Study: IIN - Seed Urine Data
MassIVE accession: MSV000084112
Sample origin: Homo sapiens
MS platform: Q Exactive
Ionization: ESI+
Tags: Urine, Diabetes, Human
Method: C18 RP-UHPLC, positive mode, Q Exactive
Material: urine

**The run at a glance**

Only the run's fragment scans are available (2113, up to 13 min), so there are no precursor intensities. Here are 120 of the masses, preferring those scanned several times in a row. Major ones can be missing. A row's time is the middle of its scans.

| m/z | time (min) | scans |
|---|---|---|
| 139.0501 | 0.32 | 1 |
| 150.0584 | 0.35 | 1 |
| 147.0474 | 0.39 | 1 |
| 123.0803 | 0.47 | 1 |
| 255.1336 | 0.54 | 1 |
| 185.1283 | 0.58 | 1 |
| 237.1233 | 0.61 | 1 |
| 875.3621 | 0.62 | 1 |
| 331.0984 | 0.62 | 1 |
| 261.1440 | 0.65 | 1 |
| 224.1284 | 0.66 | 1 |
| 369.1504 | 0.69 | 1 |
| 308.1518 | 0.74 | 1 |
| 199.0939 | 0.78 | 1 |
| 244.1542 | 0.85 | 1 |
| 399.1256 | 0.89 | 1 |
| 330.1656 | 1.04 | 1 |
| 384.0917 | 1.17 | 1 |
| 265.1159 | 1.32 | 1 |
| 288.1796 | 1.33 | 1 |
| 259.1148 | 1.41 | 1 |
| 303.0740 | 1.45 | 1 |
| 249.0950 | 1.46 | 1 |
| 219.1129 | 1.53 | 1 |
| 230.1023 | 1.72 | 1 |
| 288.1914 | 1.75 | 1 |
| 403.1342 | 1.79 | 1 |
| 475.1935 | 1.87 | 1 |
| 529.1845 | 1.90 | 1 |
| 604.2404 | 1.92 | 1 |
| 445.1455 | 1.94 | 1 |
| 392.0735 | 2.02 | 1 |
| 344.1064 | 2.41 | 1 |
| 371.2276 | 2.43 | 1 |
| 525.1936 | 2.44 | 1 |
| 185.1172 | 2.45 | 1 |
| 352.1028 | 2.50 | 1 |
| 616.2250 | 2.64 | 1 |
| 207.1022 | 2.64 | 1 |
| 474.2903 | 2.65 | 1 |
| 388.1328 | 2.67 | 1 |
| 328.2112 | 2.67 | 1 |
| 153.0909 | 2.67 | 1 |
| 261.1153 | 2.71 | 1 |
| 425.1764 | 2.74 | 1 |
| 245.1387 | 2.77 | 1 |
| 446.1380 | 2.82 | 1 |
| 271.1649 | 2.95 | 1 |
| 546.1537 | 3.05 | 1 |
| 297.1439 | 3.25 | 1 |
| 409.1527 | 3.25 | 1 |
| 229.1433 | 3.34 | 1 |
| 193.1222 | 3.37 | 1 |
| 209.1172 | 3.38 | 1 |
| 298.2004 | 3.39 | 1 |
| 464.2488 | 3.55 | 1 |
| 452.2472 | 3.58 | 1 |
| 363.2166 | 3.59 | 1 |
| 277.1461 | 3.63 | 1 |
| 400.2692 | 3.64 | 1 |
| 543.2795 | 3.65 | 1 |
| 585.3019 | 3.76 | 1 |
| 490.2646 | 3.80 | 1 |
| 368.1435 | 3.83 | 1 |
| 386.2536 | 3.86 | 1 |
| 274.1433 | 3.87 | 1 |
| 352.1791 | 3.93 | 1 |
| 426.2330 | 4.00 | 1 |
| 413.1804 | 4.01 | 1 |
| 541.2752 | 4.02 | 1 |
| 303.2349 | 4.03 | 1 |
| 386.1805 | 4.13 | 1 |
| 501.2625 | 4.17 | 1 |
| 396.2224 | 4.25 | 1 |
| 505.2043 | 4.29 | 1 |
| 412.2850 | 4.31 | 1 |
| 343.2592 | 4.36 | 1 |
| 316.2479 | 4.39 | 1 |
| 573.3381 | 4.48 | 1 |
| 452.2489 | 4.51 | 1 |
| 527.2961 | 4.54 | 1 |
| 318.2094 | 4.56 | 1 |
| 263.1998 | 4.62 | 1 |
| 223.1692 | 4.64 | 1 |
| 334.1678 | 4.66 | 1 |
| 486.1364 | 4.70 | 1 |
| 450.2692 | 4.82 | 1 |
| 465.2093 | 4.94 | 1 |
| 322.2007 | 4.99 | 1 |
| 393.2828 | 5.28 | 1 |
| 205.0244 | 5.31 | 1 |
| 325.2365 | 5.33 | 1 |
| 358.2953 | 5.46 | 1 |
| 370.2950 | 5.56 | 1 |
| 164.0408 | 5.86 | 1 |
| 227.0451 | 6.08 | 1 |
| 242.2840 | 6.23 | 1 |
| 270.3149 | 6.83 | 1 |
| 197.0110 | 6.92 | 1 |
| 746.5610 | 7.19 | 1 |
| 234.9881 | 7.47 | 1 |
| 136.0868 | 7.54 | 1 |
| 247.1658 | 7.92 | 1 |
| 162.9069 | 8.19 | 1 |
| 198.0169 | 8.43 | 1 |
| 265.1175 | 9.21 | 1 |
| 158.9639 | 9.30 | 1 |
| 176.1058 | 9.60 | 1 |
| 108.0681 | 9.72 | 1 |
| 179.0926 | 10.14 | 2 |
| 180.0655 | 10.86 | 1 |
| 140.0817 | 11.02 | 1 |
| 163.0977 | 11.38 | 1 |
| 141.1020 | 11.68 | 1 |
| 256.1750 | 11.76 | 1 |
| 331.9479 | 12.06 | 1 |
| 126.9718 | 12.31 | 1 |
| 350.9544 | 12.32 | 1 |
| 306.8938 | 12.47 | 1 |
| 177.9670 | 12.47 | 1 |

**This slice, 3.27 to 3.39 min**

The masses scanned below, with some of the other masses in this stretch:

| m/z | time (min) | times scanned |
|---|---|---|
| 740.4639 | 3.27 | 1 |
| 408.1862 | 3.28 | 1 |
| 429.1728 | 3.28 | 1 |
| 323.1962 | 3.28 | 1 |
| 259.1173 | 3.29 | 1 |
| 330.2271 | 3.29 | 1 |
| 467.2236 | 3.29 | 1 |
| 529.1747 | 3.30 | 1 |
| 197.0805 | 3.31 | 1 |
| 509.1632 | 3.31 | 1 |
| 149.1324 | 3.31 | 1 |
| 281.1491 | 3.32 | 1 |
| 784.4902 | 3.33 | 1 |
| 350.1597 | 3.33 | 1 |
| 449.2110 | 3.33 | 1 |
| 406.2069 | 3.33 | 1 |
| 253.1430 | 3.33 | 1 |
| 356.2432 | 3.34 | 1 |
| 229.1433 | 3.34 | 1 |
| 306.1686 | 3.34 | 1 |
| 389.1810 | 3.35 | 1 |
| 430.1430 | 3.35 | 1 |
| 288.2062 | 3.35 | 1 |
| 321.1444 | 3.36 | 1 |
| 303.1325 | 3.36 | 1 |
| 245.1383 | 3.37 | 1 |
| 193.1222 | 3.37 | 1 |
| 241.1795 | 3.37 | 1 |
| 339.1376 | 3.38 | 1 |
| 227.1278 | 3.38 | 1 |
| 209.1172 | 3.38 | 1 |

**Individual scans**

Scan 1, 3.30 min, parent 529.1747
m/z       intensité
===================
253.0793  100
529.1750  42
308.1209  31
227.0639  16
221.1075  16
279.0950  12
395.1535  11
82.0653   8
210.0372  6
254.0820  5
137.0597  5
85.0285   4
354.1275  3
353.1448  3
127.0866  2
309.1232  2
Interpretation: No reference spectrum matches. Formula candidates: C25H29N4O7S+ 0.09. By mass alone: 82.0653 C5H8N+.

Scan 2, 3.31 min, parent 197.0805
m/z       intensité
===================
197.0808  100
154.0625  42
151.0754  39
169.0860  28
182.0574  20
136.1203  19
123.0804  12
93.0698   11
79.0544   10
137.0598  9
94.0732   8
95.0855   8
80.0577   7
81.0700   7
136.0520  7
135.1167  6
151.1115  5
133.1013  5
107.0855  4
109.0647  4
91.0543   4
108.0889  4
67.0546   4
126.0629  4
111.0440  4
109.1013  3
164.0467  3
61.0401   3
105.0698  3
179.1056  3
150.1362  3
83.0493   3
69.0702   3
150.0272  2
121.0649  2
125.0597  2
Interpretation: C10H13O4+; most likely C10H12O4 as [M+H]+. No structure assigned.
Peak formulas, by exact mass: m/z 197.0808 C10H13O4+ (precursor); m/z 182.0574 C9H10O4+•; m/z 169.0860 C9H13O3+ (loss of CO); m/z 154.0625 C8H10O3+•; m/z 151.0754 C9H11O2+ (loss of CH2O2); m/z 137.0598 C8H9O2+ (loss of C2H4O2); m/z 136.0520 C8H8O2+•; m/z 125.0597 C7H9O2+ (loss of C3H4O2); m/z 123.0804 C8H11O+ (loss of C2H2O3); m/z 121.0649 C8H9O+ (loss of C2H4O3); m/z 111.0440 C6H7O2+ (loss of C4H6O2); m/z 109.1013 C8H13+ (loss of C2O4); m/z 109.0647 C7H9O+ (loss of C3H4O3); m/z 107.0855 C8H11+ (loss of C2H2O4); m/z 105.0698 C8H9+ (loss of C2H4O4); m/z 95.0855 C7H11+; m/z 93.0698 C7H9+; m/z 91.0543 C7H7+; m/z 83.0493 C5H7O+; m/z 81.0700 C6H9+; m/z 79.0544 C6H7+; m/z 69.0702 C5H9+; m/z 67.0546 C5H7+
Candidates for C10H12O4 [M+H]+, with the chance of each: 2,6-dimethoxy-3,5-dimethylcyclohexa-2,5-diene-1,4-dione, COC1=C(C)C(=O)C(C)=C(OC)C1=O (0.07); Aurantiogliocladin, COC1=C(OC)C(=O)C(C)=C(C)C1=O (0.05); 4,5-dimethoxy-3,6-dimethylcyclohexa-3,5-diene-1,2-dione, COC1=C(C)C(=O)C(=O)C(C)=C1OC (0.04); none of these (0.84)

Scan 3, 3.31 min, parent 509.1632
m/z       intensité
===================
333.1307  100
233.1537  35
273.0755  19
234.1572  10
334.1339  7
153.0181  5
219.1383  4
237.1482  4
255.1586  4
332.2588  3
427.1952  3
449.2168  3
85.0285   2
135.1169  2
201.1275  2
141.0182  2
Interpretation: Tentative composition C22H30NaO12+.
Peak formulas, by exact mass: m/z 333.1307 C16H22NaO6+; m/z 273.0755 C15H13O5+; m/z 233.1537 C15H21O2+; m/z 219.1383 C14H19O2+; m/z 153.0181 C7H5O4+

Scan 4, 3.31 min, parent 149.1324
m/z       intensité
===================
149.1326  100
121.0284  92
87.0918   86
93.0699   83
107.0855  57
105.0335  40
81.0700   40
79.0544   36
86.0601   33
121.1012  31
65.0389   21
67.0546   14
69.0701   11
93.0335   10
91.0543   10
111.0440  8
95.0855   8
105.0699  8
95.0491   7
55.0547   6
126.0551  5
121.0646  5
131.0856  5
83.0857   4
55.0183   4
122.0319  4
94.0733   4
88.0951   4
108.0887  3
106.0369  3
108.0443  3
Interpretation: Composition C11H17+; not identified further.
Peak formulas, by exact mass: m/z 149.1326 C11H17+ (precursor); m/z 121.1012 C9H13+ (loss of C2H4); m/z 107.0855 C8H11+ (loss of C3H6); m/z 105.0699 C8H9+ (loss of C3H8); m/z 95.0855 C7H11+ (loss of C4H6); m/z 93.0699 C7H9+ (loss of C4H8); m/z 91.0543 C7H7+ (loss of C4H10); m/z 83.0857 C6H11+ (loss of C5H6); m/z 81.0700 C6H9+ (loss of C5H8); m/z 79.0544 C6H7+ (loss of C5H10); m/z 69.0701 C5H9+ (loss of C6H8); m/z 67.0546 C5H7+ (loss of C6H10); m/z 65.0389 C5H5+ (loss of C6H12); m/z 55.0547 C4H7+ (loss of C7H10)

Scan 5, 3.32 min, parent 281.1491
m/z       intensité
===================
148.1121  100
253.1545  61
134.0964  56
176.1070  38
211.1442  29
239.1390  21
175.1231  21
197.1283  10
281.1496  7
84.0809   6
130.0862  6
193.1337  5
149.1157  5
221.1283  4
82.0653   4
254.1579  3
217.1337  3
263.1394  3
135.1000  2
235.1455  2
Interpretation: C14H21N2O4+; most likely C14H20N2O4 as [M+H]+. No structure assigned.
Peak formulas, by exact mass: m/z 281.1496 C14H21N2O4+ (precursor); m/z 253.1545 C13H21N2O3+ (loss of CO); m/z 239.1390 C12H19N2O3+ (loss of C2H2O); m/z 221.1283 C12H17N2O2+ (loss of C2H4O2); m/z 211.1442 C11H19N2O2+ (loss of C3H2O2); m/z 197.1283 C10H17N2O2+ (loss of C4H4O2); m/z 193.1337 C11H17N2O+ (loss of C3H4O3); m/z 176.1070 C11H14NO+; m/z 175.1231 C11H15N2+; m/z 148.1121 C10H14N+; m/z 134.0964 C9H12N+; m/z 130.0862 C6H12NO2+; m/z 84.0809 C5H10N+
Candidates for C14H20N2O4 [M+H]+, with the chance of each: CC(=O)NC(CCCCn1c(C)ccc1C=O)C(=O)O (in silico) (0.17); none of these (0.83)

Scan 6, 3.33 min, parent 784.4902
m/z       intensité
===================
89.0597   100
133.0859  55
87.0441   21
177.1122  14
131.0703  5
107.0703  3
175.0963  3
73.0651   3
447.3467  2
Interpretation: Likely HO-PEG17-OH, OCCOCCOCCOCCOCCOCCOCCOCCOCCOCCOCCOCCOCCOCCOCCOCCOCCO (C34H70O18, [M+NH4]+). Likely class: Organooxygen compounds.
Peak formulas, by exact mass: m/z 177.1122 C8H17O4+ (piece *CCOCCOCCOCCO); m/z 133.0859 C6H13O3+ (piece *CCOCCOCCO); m/z 131.0703 C6H11O3+; m/z 89.0597 C4H9O2+ (piece *CCOCCO); m/z 87.0441 C4H7O2+
Candidates for C34H70O18 [M+NH4]+, with the chance of each: HO-PEG17-OH, OCCOCCOCCOCCOCCOCCOCCOCCOCCOCCOCCOCCOCCOCCOCCOCCOCCO (0.87); none of these (0.13)

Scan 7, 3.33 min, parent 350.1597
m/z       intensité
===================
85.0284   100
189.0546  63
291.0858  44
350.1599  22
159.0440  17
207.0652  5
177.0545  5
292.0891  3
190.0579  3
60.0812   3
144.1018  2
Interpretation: Composition C18H24NO6+; not identified further.
Peak formulas, by exact mass: m/z 350.1599 C18H24NO6+ (precursor); m/z 291.0858 C15H15O6+ (loss of C3H9N); m/z 207.0652 C11H11O4+; m/z 189.0546 C11H9O3+; m/z 177.0545 C10H9O3+; m/z 159.0440 C10H7O2+; m/z 85.0284 C4H5O2+

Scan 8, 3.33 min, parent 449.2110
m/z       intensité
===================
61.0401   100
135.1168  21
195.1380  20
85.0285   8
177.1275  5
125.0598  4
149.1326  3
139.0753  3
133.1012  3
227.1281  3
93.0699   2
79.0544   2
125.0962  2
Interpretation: Tentative composition C19H33N2O10+. This ion alone may not settle the call.
Peak formulas, by exact mass: m/z 195.1380 C12H19O2+; m/z 177.1275 C12H17O+; m/z 135.1168 C10H15+; m/z 85.0285 C4H5O2+

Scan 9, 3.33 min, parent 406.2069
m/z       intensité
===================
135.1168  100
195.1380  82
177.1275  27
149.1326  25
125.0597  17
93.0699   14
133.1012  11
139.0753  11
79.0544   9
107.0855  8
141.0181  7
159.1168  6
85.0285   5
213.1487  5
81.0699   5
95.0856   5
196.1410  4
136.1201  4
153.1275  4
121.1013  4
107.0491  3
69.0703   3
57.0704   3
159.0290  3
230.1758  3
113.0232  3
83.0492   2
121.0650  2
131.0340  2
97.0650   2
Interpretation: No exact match. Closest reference: 2-[2-[(Z)-pent-2-enyl]-3-[3,4,5-trihydroxy-6-(hydroxymethyl)oxan-2-yl]oxycyclopentyl]acetic acid, CCC=CCC1C(CC(=O)O)CCC1OC1OC(CO)C(O)C(O)C1O ([M+NH4]+ 392.2279), shifted by +13.9793 (+O -H2). Ion C18H32NO9+, neutral C18H28O9. Suggests CH2 oxidized to a carbonyl. The link is tentative.
Peak formulas, by exact mass: m/z 195.1380 C12H19O2+; m/z 177.1275 C12H17O+; m/z 159.1168 C12H15+; m/z 159.0290 C6H7O5+; m/z 153.1275 C10H17O+; m/z 149.1326 C11H17+; m/z 141.0181 C6H5O4+; m/z 139.0753 C8H11O2+; m/z 135.1168 C10H15+; m/z 133.1012 C10H13+; m/z 125.0597 C7H9O2+; m/z 121.1013 C9H13+; m/z 121.0650 C8H9O+; m/z 113.0232 C5H5O3+; m/z 107.0855 C8H11+; m/z 107.0491 C7H7O+; m/z 97.0650 C6H9O+; m/z 95.0856 C7H11+; m/z 93.0699 C7H9+; m/z 85.0285 C4H5O2+; m/z 83.0492 C5H7O+; m/z 81.0699 C6H9+; m/z 79.0544 C6H7+; m/z 69.0703 C5H9+; m/z 57.0704 C4H9+

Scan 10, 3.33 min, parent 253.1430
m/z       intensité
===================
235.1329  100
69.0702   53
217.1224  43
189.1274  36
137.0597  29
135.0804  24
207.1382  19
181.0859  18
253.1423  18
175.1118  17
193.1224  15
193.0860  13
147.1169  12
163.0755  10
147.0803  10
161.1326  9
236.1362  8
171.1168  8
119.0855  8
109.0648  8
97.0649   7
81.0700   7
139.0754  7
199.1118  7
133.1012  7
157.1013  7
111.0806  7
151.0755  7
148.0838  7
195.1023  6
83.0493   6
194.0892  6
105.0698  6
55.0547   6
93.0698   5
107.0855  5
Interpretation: Composition C14H21O4+; not identified further.
Peak formulas, by exact mass: m/z 253.1423 C14H21O4+ (precursor); m/z 235.1329 C14H19O3+ (loss of H2O); m/z 217.1224 C14H17O2+ (loss of 2 H2O); m/z 207.1382 C13H19O2+ (loss of CH2O2); m/z 199.1118 C14H15O+ (loss of 3 H2O); m/z 195.1023 C11H15O3+ (loss of C3H6O); m/z 193.1224 C12H17O2+ (loss of C2H4O2); m/z 193.0860 C11H13O3+ (loss of C3H8O); m/z 189.1274 C13H17O+ (loss of CH2O2 + H2O); m/z 181.0859 C10H13O3+ (loss of C4H8O); m/z 175.1118 C12H15O+ (loss of C2H6O3); m/z 171.1168 C13H15+; m/z 163.0755 C10H11O2+ (loss of C4H10O2); m/z 161.1326 C12H17+ (loss of C2H4O4); m/z 157.1013 C12H13+; m/z 151.0755 C9H11O2+; m/z 147.1169 C11H15+; m/z 147.0803 C10H11O+; m/z 139.0754 C8H11O2+; m/z 137.0597 C8H9O2+; m/z 135.0804 C9H11O+; m/z 133.1012 C10H13+; m/z 119.0855 C9H11+; m/z 111.0806 C7H11O+; m/z 109.0648 C7H9O+; m/z 107.0855 C8H11+; m/z 105.0698 C8H9+; m/z 97.0649 C6H9O+; m/z 93.0698 C7H9+; m/z 83.0493 C5H7O+; m/z 81.0700 C6H9+; m/z 69.0702 C5H9+; m/z 55.0547 C4H7+

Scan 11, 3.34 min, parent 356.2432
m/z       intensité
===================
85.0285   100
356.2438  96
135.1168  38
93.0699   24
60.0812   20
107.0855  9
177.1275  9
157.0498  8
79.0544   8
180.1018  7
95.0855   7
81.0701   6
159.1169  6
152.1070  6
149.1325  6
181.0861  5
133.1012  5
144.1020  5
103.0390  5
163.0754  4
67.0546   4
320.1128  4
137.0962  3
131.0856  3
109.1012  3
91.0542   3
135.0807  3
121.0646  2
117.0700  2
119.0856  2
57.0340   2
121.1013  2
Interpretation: CAR 12:2;O, C19H33NO5, [M+H]+; acylcarnitine by its class-specific fragments.
Peak formulas, by exact mass: m/z 356.2438 C19H34NO5+ (precursor); m/z 181.0861 C10H13O3+; m/z 180.1018 C10H14NO2+; m/z 177.1275 C12H17O+; m/z 163.0754 C10H11O2+; m/z 159.1169 C12H15+; m/z 157.0498 C7H9O4+; m/z 152.1070 C9H14NO+; m/z 149.1325 C11H17+; m/z 144.1020 C7H14NO2+; m/z 135.1168 C10H15+; m/z 133.1012 C10H13+; m/z 107.0855 C8H11+; m/z 103.0390 C4H7O3+; m/z 95.0855 C7H11+; m/z 93.0699 C7H9+; m/z 85.0285 C4H5O2+; m/z 81.0701 C6H9+; m/z 79.0544 C6H7+; m/z 60.0812 C3H10N+

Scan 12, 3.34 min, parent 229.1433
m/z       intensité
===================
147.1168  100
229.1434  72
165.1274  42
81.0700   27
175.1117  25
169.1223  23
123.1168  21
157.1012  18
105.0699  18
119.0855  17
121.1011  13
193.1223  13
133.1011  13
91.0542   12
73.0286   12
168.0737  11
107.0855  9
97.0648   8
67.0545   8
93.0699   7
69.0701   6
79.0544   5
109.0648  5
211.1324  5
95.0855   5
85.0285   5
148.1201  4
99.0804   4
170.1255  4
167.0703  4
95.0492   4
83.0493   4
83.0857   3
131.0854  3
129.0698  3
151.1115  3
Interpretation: C12H20O4, [M+H]+: FA 12:2;O2 or an isomer (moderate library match).
Peak formulas, by exact mass: m/z 229.1434 C12H21O4+ (precursor); m/z 193.1223 C12H17O2+ (loss of 2 H2O); m/z 175.1117 C12H15O+ (loss of 3 H2O); m/z 165.1274 C11H17O+ (loss of CH2O2 + H2O); m/z 157.1012 C12H13+; m/z 147.1168 C11H15+; m/z 133.1011 C10H13+; m/z 129.0698 C10H9+; m/z 123.1168 C9H15+; m/z 121.1011 C9H13+; m/z 119.0855 C9H11+; m/z 109.0648 C7H9O+; m/z 107.0855 C8H11+; m/z 105.0699 C8H9+; m/z 99.0804 C6H11O+; m/z 97.0648 C6H9O+; m/z 95.0855 C7H11+; m/z 95.0492 C6H7O+; m/z 93.0699 C7H9+; m/z 91.0542 C7H7+; m/z 83.0857 C6H11+; m/z 83.0493 C5H7O+; m/z 81.0700 C6H9+; m/z 79.0544 C6H7+; m/z 69.0701 C5H9+; m/z 67.0545 C5H7+

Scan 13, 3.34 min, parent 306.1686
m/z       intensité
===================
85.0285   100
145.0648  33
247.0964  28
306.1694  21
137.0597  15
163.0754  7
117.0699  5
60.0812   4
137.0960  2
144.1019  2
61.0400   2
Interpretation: Composition C17H24NO4+; not identified further.
Peak formulas, by exact mass: m/z 306.1694 C17H24NO4+ (precursor); m/z 247.0964 C14H15O4+ (loss of C3H9N); m/z 163.0754 C10H11O2+; m/z 145.0648 C10H9O+; m/z 137.0597 C8H9O2+; m/z 117.0699 C9H9+; m/z 85.0285 C4H5O2+; m/z 60.0812 C3H10N+

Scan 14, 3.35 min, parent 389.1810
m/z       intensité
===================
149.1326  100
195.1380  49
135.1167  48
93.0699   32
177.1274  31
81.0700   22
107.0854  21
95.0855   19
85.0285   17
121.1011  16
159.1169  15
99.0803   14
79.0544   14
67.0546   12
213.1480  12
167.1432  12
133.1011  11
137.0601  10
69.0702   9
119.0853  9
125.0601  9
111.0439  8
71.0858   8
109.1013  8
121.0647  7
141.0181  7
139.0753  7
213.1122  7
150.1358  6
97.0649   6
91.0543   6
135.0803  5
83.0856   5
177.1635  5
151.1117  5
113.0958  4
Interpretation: Elutes with scan 9, and together they fit one molecule, C18H28O9, as [M+NH4]+ there and [M+H]+ here. So this ion is probably C18H29O9+.
Peak formulas, by exact mass: m/z 213.1480 C12H21O3+; m/z 213.1122 C11H17O4+; m/z 195.1380 C12H19O2+; m/z 177.1635 C13H21+; m/z 177.1274 C12H17O+; m/z 167.1432 C11H19O+; m/z 159.1169 C12H15+; m/z 151.1117 C10H15O+; m/z 149.1326 C11H17+; m/z 141.0181 C6H5O4+; m/z 139.0753 C8H11O2+; m/z 137.0601 C8H9O2+; m/z 135.1167 C10H15+; m/z 135.0803 C9H11O+; m/z 133.1011 C10H13+; m/z 125.0601 C7H9O2+; m/z 121.1011 C9H13+; m/z 121.0647 C8H9O+; m/z 119.0853 C9H11+; m/z 113.0958 C7H13O+; m/z 111.0439 C6H7O2+; m/z 109.1013 C8H13+; m/z 107.0854 C8H11+; m/z 99.0803 C6H11O+; m/z 97.0649 C6H9O+; m/z 95.0855 C7H11+; m/z 93.0699 C7H9+; m/z 91.0543 C7H7+; m/z 85.0285 C4H5O2+; m/z 83.0856 C6H11+; m/z 81.0700 C6H9+; m/z 79.0544 C6H7+; m/z 71.0858 C5H11+; m/z 69.0702 C5H9+; m/z 67.0546 C5H7+

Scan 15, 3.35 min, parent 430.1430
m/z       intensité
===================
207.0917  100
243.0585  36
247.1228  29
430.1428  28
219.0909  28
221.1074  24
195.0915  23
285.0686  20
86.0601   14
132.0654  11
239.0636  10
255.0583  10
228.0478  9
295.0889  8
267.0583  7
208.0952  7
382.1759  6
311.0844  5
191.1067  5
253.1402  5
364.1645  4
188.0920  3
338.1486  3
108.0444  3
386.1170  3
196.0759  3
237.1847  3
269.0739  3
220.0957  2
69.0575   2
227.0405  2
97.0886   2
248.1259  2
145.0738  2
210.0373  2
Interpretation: C21H24N3O5S+; most likely C21H23N3O5S as [M+H]+. No structure assigned. Likely class: Benzothiazepines.
Peak formulas, by exact mass: m/z 430.1428 C21H24N3O5S+ (precursor); m/z 382.1759 C21H24N3O4+ (loss of OS); m/z 311.0844 C17H15N2O2S+; m/z 295.0889 C17H15N2OS+; m/z 285.0686 C15H13N2O2S+; m/z 267.0583 C15H11N2OS+; m/z 255.0583 C14H11N2OS+; m/z 247.1228 C17H15N2+; m/z 243.0585 C13H11N2OS+; m/z 239.0636 C14H11N2S+; m/z 228.0478 C13H10NOS+; m/z 221.1074 C15H13N2+; m/z 219.0909 C15H11N2+; m/z 207.0917 C14H11N2+; m/z 195.0915 C13H11N2+; m/z 191.1067 C12H15O2+; m/z 132.0654 C5H10NO3+; m/z 86.0601 C4H8NO+
Candidates for C21H23N3O5S [M+H]+, with the chance of each: O=C(O)COCC[N+]1([O-])CCN(C2=Nc3ccccc3S(=O)c3ccccc32)CC1 (in silico) (0.07); O=C(O)COCCN1CCN(C2=Nc3ccccc3S(=O)(=O)c3ccccc32)CC1 (in silico) (0.04); none of these (0.89)

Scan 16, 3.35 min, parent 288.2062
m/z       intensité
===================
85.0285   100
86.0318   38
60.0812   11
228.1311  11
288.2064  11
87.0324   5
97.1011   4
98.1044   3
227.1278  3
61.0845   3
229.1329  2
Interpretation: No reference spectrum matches. Formula: undetermined. By mass alone: 85.0285 C4H5O2+, 60.0812 C3H10N+. Possible markers: 85.0285 (the acylcarnitine marker).

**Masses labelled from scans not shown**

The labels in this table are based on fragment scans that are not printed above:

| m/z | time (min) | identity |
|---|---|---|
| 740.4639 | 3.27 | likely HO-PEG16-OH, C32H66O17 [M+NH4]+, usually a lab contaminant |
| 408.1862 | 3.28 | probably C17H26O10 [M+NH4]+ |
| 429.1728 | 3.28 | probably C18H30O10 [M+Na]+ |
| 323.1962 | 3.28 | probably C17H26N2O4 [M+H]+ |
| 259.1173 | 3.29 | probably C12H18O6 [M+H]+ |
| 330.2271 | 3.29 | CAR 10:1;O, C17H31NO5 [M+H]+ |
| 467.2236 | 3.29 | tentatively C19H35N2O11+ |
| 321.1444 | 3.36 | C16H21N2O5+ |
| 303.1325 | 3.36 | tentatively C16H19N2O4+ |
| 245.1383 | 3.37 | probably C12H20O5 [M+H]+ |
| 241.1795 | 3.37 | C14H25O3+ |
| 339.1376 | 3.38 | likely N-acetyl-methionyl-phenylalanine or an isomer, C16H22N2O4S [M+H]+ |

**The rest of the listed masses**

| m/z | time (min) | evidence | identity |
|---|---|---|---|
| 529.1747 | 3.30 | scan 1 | unassigned |
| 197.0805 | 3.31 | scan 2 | probably C10H12O4 [M+H]+ |
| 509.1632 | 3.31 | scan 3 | tentatively C22H30NaO12+ |
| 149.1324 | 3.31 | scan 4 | C11H17+ |
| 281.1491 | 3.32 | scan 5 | probably C14H20N2O4 [M+H]+ |
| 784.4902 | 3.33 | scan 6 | likely HO-PEG17-OH, C34H70O18 [M+NH4]+, usually a lab contaminant |
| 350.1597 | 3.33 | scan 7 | C18H24NO6+ |
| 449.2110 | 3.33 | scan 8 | tentatively C19H33N2O10+ |
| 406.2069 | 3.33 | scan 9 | probably C18H28O9 [M+NH4]+ |
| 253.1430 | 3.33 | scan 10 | C14H21O4+ |
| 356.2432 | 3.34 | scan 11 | CAR 12:2;O, C19H33NO5 [M+H]+ |
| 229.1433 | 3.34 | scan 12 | tentatively FA 12:2;O2 or an isomer, C12H20O4 [M+H]+ |
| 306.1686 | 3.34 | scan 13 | C17H24NO4+ |
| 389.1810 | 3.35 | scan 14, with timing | probably [M+H]+ of the molecule that gives 406.2069 (C18H28O9) |
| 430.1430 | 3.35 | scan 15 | probably C21H23N3O5S [M+H]+ |
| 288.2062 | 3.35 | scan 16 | unassigned |
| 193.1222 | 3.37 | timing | probably [M+H-2H2O]+ of the molecule that gives 229.1433 (tentatively FA 12:2;O2 or an isomer) |
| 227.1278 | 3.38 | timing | probably [M+H-H2O]+ of the molecule that gives 245.1383 (C12H20O5) |
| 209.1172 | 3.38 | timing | probably [M+H-2H2O]+ of the molecule that gives 245.1383 (C12H20O5) |

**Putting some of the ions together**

- At 3.33 min, 2 masses probably come from one molecule, C18H28O9: 406.2069 [M+NH4]+ and 389.1810 [M+H]+.
- At 3.34 min, 2 masses probably come from one molecule, tentatively FA 12:2;O2 or an isomer (C12H20O4): 229.1433 [M+H]+ and 193.1222 [M+H-2H2O]+.
- At 3.37 min, 3 masses probably come from one molecule, C12H20O5: 245.1383 [M+H]+, 227.1278 [M+H-H2O]+ and 209.1172 [M+H-2H2O]+.